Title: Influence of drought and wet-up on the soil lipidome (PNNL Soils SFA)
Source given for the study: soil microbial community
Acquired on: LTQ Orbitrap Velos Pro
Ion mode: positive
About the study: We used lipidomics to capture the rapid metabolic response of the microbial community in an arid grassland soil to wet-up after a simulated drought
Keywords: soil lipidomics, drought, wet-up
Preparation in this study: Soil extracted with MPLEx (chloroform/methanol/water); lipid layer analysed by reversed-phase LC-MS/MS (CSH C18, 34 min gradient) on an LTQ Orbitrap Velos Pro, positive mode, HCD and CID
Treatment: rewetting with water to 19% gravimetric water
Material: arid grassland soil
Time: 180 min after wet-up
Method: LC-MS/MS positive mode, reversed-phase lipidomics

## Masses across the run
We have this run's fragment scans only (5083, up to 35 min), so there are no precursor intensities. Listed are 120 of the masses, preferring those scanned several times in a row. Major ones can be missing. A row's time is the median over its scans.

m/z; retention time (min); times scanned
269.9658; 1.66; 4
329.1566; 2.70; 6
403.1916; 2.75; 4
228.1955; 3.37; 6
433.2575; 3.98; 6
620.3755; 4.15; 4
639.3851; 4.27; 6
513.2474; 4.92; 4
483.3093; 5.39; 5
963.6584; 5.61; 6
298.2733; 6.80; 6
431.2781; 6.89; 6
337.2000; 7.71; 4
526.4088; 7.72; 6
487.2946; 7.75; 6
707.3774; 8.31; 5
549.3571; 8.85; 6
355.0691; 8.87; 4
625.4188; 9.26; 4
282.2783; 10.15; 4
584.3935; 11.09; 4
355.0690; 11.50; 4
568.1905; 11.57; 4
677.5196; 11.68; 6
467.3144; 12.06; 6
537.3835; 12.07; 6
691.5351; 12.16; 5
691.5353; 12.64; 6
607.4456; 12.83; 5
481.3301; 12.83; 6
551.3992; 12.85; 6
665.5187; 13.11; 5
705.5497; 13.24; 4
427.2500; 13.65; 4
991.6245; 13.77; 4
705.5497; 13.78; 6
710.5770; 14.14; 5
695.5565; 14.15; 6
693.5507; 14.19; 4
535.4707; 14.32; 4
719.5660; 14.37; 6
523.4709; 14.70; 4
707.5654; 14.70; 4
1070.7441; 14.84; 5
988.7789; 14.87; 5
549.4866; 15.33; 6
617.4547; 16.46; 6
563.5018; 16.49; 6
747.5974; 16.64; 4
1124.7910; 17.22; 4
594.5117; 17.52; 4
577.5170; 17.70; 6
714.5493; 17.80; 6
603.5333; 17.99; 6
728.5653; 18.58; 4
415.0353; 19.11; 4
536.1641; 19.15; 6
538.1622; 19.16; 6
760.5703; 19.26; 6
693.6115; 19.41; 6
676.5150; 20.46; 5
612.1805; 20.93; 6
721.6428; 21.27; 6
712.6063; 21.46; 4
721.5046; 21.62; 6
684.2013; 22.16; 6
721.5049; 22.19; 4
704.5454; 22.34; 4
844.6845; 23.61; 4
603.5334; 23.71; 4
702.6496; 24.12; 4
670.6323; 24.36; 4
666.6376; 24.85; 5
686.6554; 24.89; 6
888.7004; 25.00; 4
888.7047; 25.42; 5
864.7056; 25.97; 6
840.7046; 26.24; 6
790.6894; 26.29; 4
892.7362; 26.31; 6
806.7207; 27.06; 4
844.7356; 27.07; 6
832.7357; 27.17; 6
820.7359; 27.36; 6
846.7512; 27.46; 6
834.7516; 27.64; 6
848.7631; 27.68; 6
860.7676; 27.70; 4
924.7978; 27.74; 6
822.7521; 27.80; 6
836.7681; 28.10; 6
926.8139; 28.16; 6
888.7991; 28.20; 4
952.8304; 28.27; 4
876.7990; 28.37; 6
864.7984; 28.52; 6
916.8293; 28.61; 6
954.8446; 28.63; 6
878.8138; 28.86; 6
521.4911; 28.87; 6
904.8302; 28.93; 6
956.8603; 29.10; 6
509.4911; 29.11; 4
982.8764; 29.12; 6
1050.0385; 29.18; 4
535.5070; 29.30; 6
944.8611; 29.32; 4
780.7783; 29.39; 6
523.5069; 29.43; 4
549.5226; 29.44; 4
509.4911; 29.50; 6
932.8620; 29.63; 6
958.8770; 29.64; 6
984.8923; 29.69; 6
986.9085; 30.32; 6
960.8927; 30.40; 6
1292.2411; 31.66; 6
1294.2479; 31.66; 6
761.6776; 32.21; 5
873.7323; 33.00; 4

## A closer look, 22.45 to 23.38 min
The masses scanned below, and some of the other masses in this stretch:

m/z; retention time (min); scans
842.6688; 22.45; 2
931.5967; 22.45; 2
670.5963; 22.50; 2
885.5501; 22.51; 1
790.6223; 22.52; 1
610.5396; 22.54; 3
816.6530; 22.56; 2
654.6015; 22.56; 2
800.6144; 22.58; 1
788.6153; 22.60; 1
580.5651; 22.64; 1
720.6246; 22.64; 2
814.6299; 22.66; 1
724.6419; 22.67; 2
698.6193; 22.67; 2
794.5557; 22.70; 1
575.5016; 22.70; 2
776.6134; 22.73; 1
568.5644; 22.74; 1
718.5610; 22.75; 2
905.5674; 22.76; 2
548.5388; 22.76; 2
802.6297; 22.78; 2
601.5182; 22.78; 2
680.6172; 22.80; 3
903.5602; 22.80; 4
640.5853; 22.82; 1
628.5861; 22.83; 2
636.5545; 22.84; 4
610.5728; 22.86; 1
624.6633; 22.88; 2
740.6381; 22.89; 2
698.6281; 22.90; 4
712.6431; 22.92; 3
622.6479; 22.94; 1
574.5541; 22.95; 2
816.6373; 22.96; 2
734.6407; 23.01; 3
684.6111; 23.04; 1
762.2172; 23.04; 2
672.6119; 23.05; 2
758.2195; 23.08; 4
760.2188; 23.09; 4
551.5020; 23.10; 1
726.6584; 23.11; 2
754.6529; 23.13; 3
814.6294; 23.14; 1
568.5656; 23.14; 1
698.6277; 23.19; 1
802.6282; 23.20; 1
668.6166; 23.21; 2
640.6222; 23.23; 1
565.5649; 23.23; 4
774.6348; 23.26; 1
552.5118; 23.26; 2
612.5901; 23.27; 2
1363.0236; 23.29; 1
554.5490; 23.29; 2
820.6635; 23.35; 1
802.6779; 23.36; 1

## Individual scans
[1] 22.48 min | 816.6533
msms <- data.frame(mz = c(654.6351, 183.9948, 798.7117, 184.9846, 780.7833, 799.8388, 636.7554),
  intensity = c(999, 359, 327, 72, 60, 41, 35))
Likely formula C46H89NO10 ([M+H]+, ion C46H90NO10+). This scan alone may not settle the call.
Peak formulas, by exact mass: 654.6351: C41H84NO4+ (loss of C5H6O6)

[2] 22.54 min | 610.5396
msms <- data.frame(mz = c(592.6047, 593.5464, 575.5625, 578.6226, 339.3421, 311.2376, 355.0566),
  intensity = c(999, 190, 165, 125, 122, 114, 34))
Reads as inorganic or metal-containing ion.

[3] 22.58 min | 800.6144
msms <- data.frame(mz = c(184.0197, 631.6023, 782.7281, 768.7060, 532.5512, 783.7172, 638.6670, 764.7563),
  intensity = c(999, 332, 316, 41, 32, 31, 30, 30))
Best ion formula, uncertain: C45H87NO8P+.

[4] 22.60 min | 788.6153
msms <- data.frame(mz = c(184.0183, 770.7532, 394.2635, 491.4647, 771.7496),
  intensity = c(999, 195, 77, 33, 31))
Best ion formula, uncertain: C44H87NO8P+. This scan alone may not settle the call. Much of the strong signal is not assigned to this ion.

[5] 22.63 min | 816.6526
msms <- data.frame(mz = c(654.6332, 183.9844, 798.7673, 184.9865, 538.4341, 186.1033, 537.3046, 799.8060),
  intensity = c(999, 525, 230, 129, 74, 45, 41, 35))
Best ion formula, uncertain: C46H90NO10+. This scan alone may not settle the call.

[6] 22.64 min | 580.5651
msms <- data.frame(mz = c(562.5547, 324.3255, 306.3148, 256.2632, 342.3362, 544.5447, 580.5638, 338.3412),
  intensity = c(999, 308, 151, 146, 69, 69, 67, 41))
Tentatively the lipid Cer 37:1;O2 (C37H73NO3, [M+H]+).
Peak formulas, by exact mass: 256.2632: C16H34NO+; 306.3148: C21H40N+; 324.3255: C21H42NO+; 338.3412: C22H44NO+; 342.3362: C21H44NO2+; 544.5447: C37H70NO+ (loss of 2 H2O); 562.5547: C37H72NO2+ (loss of H2O); 580.5638: C37H74NO3+ precursor

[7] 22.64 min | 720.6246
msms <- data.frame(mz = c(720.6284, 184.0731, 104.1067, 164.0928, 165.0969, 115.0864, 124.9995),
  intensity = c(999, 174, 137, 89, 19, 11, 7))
Tentatively the lipid LPC O-33:0 (C41H86NO6P, [M+H]+).
Peak formulas, by exact mass: 104.1067: C5H14NO+; 184.0731: C5H15NO4P+; 720.6284: C41H87NO6P+ precursor

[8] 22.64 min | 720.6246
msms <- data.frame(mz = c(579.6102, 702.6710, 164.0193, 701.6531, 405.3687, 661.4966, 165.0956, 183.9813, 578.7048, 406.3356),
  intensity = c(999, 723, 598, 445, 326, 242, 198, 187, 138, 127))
Best ion formula, uncertain: C41H87NO6P+. This scan alone may not settle the call.

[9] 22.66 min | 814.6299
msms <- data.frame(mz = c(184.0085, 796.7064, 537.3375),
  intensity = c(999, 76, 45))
Best ion formula, uncertain: C46H89NO8P+. This scan alone may not settle the call.

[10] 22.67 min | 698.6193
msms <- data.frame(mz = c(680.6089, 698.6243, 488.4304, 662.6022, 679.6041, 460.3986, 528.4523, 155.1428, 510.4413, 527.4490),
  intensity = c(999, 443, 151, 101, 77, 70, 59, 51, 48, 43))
Reads as inorganic or metal-containing ion. This scan alone may not settle the call.

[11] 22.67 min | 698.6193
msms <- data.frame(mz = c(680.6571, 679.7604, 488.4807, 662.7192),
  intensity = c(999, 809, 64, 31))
Reads as inorganic or metal-containing ion. This scan alone may not settle the call.

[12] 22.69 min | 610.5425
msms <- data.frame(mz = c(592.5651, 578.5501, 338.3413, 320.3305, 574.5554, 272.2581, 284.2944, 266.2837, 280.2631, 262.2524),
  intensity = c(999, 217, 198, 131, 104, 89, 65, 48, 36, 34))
Reads as inorganic or metal-containing ion. This scan alone may not settle the call.

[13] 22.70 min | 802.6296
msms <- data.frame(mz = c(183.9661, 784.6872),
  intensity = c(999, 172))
Best ion formula, uncertain: C45H89NO8P+. This scan alone may not settle the call. Much of the strong signal is not assigned to this ion.

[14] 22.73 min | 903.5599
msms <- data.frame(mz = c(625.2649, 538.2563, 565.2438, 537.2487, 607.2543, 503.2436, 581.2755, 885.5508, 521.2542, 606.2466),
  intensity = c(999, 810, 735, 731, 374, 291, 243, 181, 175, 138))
[M+H]+ of C55H74N4O7; a weak lead is C=Cc1c(C)c2cc3nc(c4c5nc(cc6[nH]c(cc1[nH]2)c(C)c6CC)C(C)=C5C(=O)OC4(O)C(=O)OC)C(CCC(=O)OCC=C(C)CCCC(C)CCCC(C)CCCC(C)C)C3C or something close to it. Class: Tetrapyrroles and derivatives.
Peak formulas, by exact mass: 537.2487: C32H33N4O4+; 565.2438: C33H33N4O5+; 581.2755: C34H37N4O5+; 606.2466: C37H36NO7+; 607.2543: C35H35N4O6+; 625.2649: C35H37N4O7+; 885.5508: C55H73N4O6+ (loss of H2O)

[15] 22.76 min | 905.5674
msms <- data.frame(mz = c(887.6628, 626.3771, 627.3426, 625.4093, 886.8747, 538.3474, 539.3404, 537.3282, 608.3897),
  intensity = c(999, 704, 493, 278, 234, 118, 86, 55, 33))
Best ion formula, uncertain: C55H75N4O7+. What was isolated is the M+2 isotope of that ion.

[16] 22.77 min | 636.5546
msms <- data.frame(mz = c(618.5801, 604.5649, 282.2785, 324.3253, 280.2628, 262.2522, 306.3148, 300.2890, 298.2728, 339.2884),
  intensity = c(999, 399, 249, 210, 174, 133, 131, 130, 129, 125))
Composition C39H74NO5+; not identified further.
Peak formulas, by exact mass: 262.2522: C18H32N+; 280.2628: C18H34NO+; 282.2785: C18H36NO+; 298.2728: C18H36NO2+; 300.2890: C18H38NO2+; 306.3148: C21H40N+; 324.3253: C21H42NO+; 339.2884: C21H39O3+

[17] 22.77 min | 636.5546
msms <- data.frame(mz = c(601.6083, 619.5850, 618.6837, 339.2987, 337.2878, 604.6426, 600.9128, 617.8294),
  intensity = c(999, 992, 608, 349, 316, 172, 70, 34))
Best ion formula, uncertain: C39H74NO5+. This scan alone may not settle the call. Much of the strong signal is not assigned to this ion.

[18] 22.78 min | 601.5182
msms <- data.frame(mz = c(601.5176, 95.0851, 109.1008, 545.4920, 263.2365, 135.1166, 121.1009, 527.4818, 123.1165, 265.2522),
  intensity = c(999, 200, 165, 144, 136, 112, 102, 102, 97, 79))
Likely formula C39H70O5 ([M+H-H2O]+, ion C39H69O4+).
Peak formulas, by exact mass: 95.0851: C7H11+; 109.1008: C8H13+; 121.1009: C9H13+; 123.1165: C9H15+; 135.1166: C10H15+; 263.2365: C18H31O+; 265.2522: C18H33O+; 527.4818: C36H63O2+ (loss of C3H6O2); 545.4920: C36H65O3+ (loss of C3H4O); 601.5176: C39H69O4+ precursor

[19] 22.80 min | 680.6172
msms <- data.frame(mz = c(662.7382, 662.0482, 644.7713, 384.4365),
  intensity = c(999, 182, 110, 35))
Reads as inorganic or metal-containing ion.

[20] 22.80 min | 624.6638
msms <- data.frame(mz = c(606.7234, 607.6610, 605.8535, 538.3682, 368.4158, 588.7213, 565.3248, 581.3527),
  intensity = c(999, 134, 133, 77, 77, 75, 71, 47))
Reads as inorganic or metal-containing ion. This scan alone may not settle the call.

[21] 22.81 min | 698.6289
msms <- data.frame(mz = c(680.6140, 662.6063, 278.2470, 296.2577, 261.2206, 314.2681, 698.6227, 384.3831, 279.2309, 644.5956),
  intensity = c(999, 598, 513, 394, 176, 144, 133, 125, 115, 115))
Likely formula C42H83NO6 ([M+H]+, ion C42H84NO6+).
Peak formulas, by exact mass: 261.2206: C18H29O+; 278.2470: C18H32NO+; 279.2309: C18H31O2+; 296.2577: C18H34NO2+; 314.2681: C18H36NO3+; 384.3831: C24H50NO2+; 644.5956: C42H78NO3+ (loss of 3 H2O); 662.6063: C42H80NO4+ (loss of 2 H2O); 680.6140: C42H82NO5+ (loss of H2O); 698.6227: C42H84NO6+ precursor

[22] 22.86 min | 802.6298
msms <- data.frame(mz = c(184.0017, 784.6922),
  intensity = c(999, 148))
Best ion formula, uncertain: C45H89NO8P+.

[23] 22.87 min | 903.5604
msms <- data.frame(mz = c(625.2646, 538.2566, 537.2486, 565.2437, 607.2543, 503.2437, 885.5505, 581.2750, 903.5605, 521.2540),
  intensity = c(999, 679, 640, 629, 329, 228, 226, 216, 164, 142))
[M+H]+ of C55H74N4O7; a weak lead is C=Cc1c(C)c2cc3nc(c4c5nc(cc6[nH]c(cc1[nH]2)c(C)c6CC)C(C)=C5C(=O)OC4(O)C(=O)OC)C(CCC(=O)OCC=C(C)CCCC(C)CCCC(C)CCCC(C)C)C3C or something close to it.
Peak formulas, by exact mass: 537.2486: C32H33N4O4+; 538.2566: C34H36NO5+; 565.2437: C33H33N4O5+; 581.2750: C34H37N4O5+; 607.2543: C35H35N4O6+; 625.2646: C35H37N4O7+; 885.5505: C55H73N4O6+ (loss of H2O); 903.5605: C55H75N4O7+ precursor

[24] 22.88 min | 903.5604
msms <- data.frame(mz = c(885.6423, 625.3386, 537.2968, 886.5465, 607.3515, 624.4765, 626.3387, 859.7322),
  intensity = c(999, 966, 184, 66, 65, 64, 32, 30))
Best ion formula, uncertain: C55H75N4O7+. This scan alone may not settle the call.
Peak formulas, by exact mass: 607.3515: C39H47N2O4+; 624.4765: C43H62NO2+

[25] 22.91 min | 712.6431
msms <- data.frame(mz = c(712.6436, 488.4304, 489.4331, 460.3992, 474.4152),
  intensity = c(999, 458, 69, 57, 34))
Best ion formula, uncertain: C43H86NO6+.
Peak formulas, by exact mass: 460.3992: C26H54NO5+; 474.4152: C27H56NO5+; 488.4304: C28H58NO5+; 712.6436: C43H86NO6+ precursor

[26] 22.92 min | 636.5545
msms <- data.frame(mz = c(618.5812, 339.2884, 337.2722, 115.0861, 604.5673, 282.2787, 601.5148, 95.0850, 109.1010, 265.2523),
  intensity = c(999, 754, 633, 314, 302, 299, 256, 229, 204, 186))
Appears at about the same time as scan 18, and the two masses fit one molecule, C39H70O5, as [M+H-H2O]+ there and [M+NH4]+ here. That would make the ion C39H74NO5+.
Peak formulas, by exact mass: 95.0850: C7H11+; 109.1010: C8H13+; 265.2523: C18H33O+; 282.2787: C18H36NO+; 337.2722: C21H37O3+; 339.2884: C21H39O3+; 601.5148: C39H69O4+ (loss of H2O + NH3)

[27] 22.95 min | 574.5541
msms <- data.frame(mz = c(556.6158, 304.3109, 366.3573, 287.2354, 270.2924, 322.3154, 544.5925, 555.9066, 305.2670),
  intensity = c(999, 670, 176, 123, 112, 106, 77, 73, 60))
Composition C38H72NO2+; not identified further. This scan alone may not settle the call. Much of the strong signal is not assigned to this ion.

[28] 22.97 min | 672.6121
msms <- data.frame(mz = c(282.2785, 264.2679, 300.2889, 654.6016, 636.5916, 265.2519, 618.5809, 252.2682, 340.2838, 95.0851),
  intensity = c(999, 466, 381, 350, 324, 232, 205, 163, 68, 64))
Tentatively the lipid Cer 40:0;O5 (C40H81NO6, [M+H]+).
Peak formulas, by exact mass: 95.0851: C7H11+; 252.2682: C17H34N+; 264.2679: C18H34N+; 265.2519: C18H33O+; 282.2785: C18H36NO+; 300.2889: C18H38NO2+; 340.2838: C20H38NO3+; 618.5809: C40H76NO3+ (loss of 3 H2O); 636.5916: C40H78NO4+ (loss of 2 H2O); 654.6016: C40H80NO5+ (loss of H2O)

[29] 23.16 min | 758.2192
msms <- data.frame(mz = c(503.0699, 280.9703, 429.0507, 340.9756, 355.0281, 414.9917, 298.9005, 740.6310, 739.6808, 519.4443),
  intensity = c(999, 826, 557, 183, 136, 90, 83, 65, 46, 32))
Reads as siloxane background ion. This scan alone may not settle the call.

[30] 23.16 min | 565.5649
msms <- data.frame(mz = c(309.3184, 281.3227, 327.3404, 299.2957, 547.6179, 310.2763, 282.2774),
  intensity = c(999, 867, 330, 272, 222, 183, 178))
Composition C36H73N2O2+; not identified further. This scan alone may not settle the call. Much of the strong signal is not assigned to this ion.

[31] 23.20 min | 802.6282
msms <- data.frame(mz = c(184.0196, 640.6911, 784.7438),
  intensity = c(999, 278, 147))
Best ion formula, uncertain: C45H89NO8P+. This scan alone may not settle the call.

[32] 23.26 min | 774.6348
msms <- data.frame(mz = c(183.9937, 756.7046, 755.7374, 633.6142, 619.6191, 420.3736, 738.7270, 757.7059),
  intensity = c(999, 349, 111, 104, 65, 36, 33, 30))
Best ion formula, uncertain: C44H89NO7P+.

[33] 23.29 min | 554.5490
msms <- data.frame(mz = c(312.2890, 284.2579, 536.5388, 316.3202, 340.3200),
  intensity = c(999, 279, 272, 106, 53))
Tentatively the lipid Cer 35:0;O2 (C35H71NO3, [M+H]+).
Peak formulas, by exact mass: 284.2579: C17H34NO2+; 312.2890: C19H38NO2+; 316.3202: C19H42NO2+; 340.3200: C21H42NO2+; 536.5388: C35H70NO2+ (loss of H2O)

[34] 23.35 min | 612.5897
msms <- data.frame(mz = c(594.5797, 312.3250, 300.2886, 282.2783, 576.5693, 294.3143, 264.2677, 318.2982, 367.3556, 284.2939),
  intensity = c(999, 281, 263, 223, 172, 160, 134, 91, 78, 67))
Likely formula C38H77NO4 ([M+H]+, ion C38H78NO4+). Class: Sphingolipids.
Peak formulas, by exact mass: 264.2677: C18H34N+; 282.2783: C18H36NO+; 284.2939: C18H38NO+; 294.3143: C20H40N+; 300.2886: C18H38NO2+; 312.3250: C20H42NO+; 318.2982: C18H40NO3+; 367.3556: C24H47O2+; 576.5693: C38H74NO2+ (loss of 2 H2O); 594.5797: C38H76NO3+ (loss of H2O)

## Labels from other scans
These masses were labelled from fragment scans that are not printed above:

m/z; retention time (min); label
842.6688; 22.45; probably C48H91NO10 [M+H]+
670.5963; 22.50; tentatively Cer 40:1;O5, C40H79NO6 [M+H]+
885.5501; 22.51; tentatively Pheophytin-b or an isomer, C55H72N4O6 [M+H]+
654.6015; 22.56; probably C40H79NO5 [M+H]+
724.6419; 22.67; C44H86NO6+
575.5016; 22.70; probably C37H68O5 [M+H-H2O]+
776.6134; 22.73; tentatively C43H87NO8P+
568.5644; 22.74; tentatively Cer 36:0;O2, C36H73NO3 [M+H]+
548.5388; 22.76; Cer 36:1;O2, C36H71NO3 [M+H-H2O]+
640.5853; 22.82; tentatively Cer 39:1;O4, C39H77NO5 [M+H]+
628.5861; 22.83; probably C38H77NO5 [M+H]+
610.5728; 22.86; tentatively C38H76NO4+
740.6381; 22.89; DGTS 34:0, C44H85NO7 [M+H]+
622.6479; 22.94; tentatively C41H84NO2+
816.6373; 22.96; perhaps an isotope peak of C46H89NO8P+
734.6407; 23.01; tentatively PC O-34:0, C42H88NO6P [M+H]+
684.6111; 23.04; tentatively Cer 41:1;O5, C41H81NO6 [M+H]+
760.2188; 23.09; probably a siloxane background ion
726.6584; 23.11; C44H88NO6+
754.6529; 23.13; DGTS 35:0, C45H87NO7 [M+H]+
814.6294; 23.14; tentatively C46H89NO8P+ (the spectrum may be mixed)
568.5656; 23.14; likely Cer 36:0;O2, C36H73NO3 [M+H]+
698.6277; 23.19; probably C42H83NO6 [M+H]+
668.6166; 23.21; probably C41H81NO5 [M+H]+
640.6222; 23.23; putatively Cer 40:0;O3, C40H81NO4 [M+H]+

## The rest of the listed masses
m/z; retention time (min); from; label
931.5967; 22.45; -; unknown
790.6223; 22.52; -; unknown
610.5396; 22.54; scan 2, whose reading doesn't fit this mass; unknown
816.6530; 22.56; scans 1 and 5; probably C46H89NO10 [M+H]+
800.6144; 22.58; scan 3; tentatively C45H87NO8P+
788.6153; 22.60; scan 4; tentatively C44H87NO8P+ (the spectrum may be mixed)
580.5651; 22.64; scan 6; tentatively Cer 37:1;O2, C37H73NO3 [M+H]+
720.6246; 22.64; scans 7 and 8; tentatively LPC O-33:0, C41H86NO6P [M+H]+
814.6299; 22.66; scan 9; tentatively C46H89NO8P+
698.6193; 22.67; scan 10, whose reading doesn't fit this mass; unknown
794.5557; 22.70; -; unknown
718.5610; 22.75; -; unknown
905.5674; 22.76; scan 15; perhaps an isotope peak of C55H75N4O7+
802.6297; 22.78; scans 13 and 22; tentatively C45H89NO8P+ (the spectrum may be mixed)
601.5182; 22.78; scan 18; probably C39H70O5 [M+H-H2O]+
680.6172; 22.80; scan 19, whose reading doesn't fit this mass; unknown
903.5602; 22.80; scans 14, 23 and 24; tentatively C=Cc1c(C)c2cc3nc(c4c5nc(cc6[nH]c(cc1[nH]2)c(C)c6CC)C(C)=C5C(=O)OC4(O)C(=O)OC)C(CCC(=O)OCC=C(C)CCCC(C)CCCC(C)CCCC(C)C)C3C or an isomer, C55H74N4O7 [M+H]+
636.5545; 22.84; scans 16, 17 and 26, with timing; probably [M+NH4]+ of the molecule that gives 601.5182 (C39H70O5)
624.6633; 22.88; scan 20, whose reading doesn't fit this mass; unknown
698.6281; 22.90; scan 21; probably C42H83NO6 [M+H]+
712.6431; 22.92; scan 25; tentatively C43H86NO6+
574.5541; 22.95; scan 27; probably C38H72NO2+ (the spectrum may be mixed)
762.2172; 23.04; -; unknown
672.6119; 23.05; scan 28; tentatively Cer 40:0;O5, C40H81NO6 [M+H]+
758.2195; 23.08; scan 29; probably a siloxane background ion
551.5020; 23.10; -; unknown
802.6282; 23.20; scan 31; tentatively C45H89NO8P+
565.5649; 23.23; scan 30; probably C36H73N2O2+ (the spectrum may be mixed)
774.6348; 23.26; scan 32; tentatively C44H89NO7P+
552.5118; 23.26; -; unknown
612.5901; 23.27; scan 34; probably C38H77NO4 [M+H]+
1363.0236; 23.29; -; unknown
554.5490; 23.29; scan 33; tentatively Cer 35:0;O2, C35H71NO3 [M+H]+
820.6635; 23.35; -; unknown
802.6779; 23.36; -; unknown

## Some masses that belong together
- At 22.78 min, 2 masses probably come from one molecule, C39H70O5: 601.5182 [M+H-H2O]+ and 636.5545 [M+NH4]+.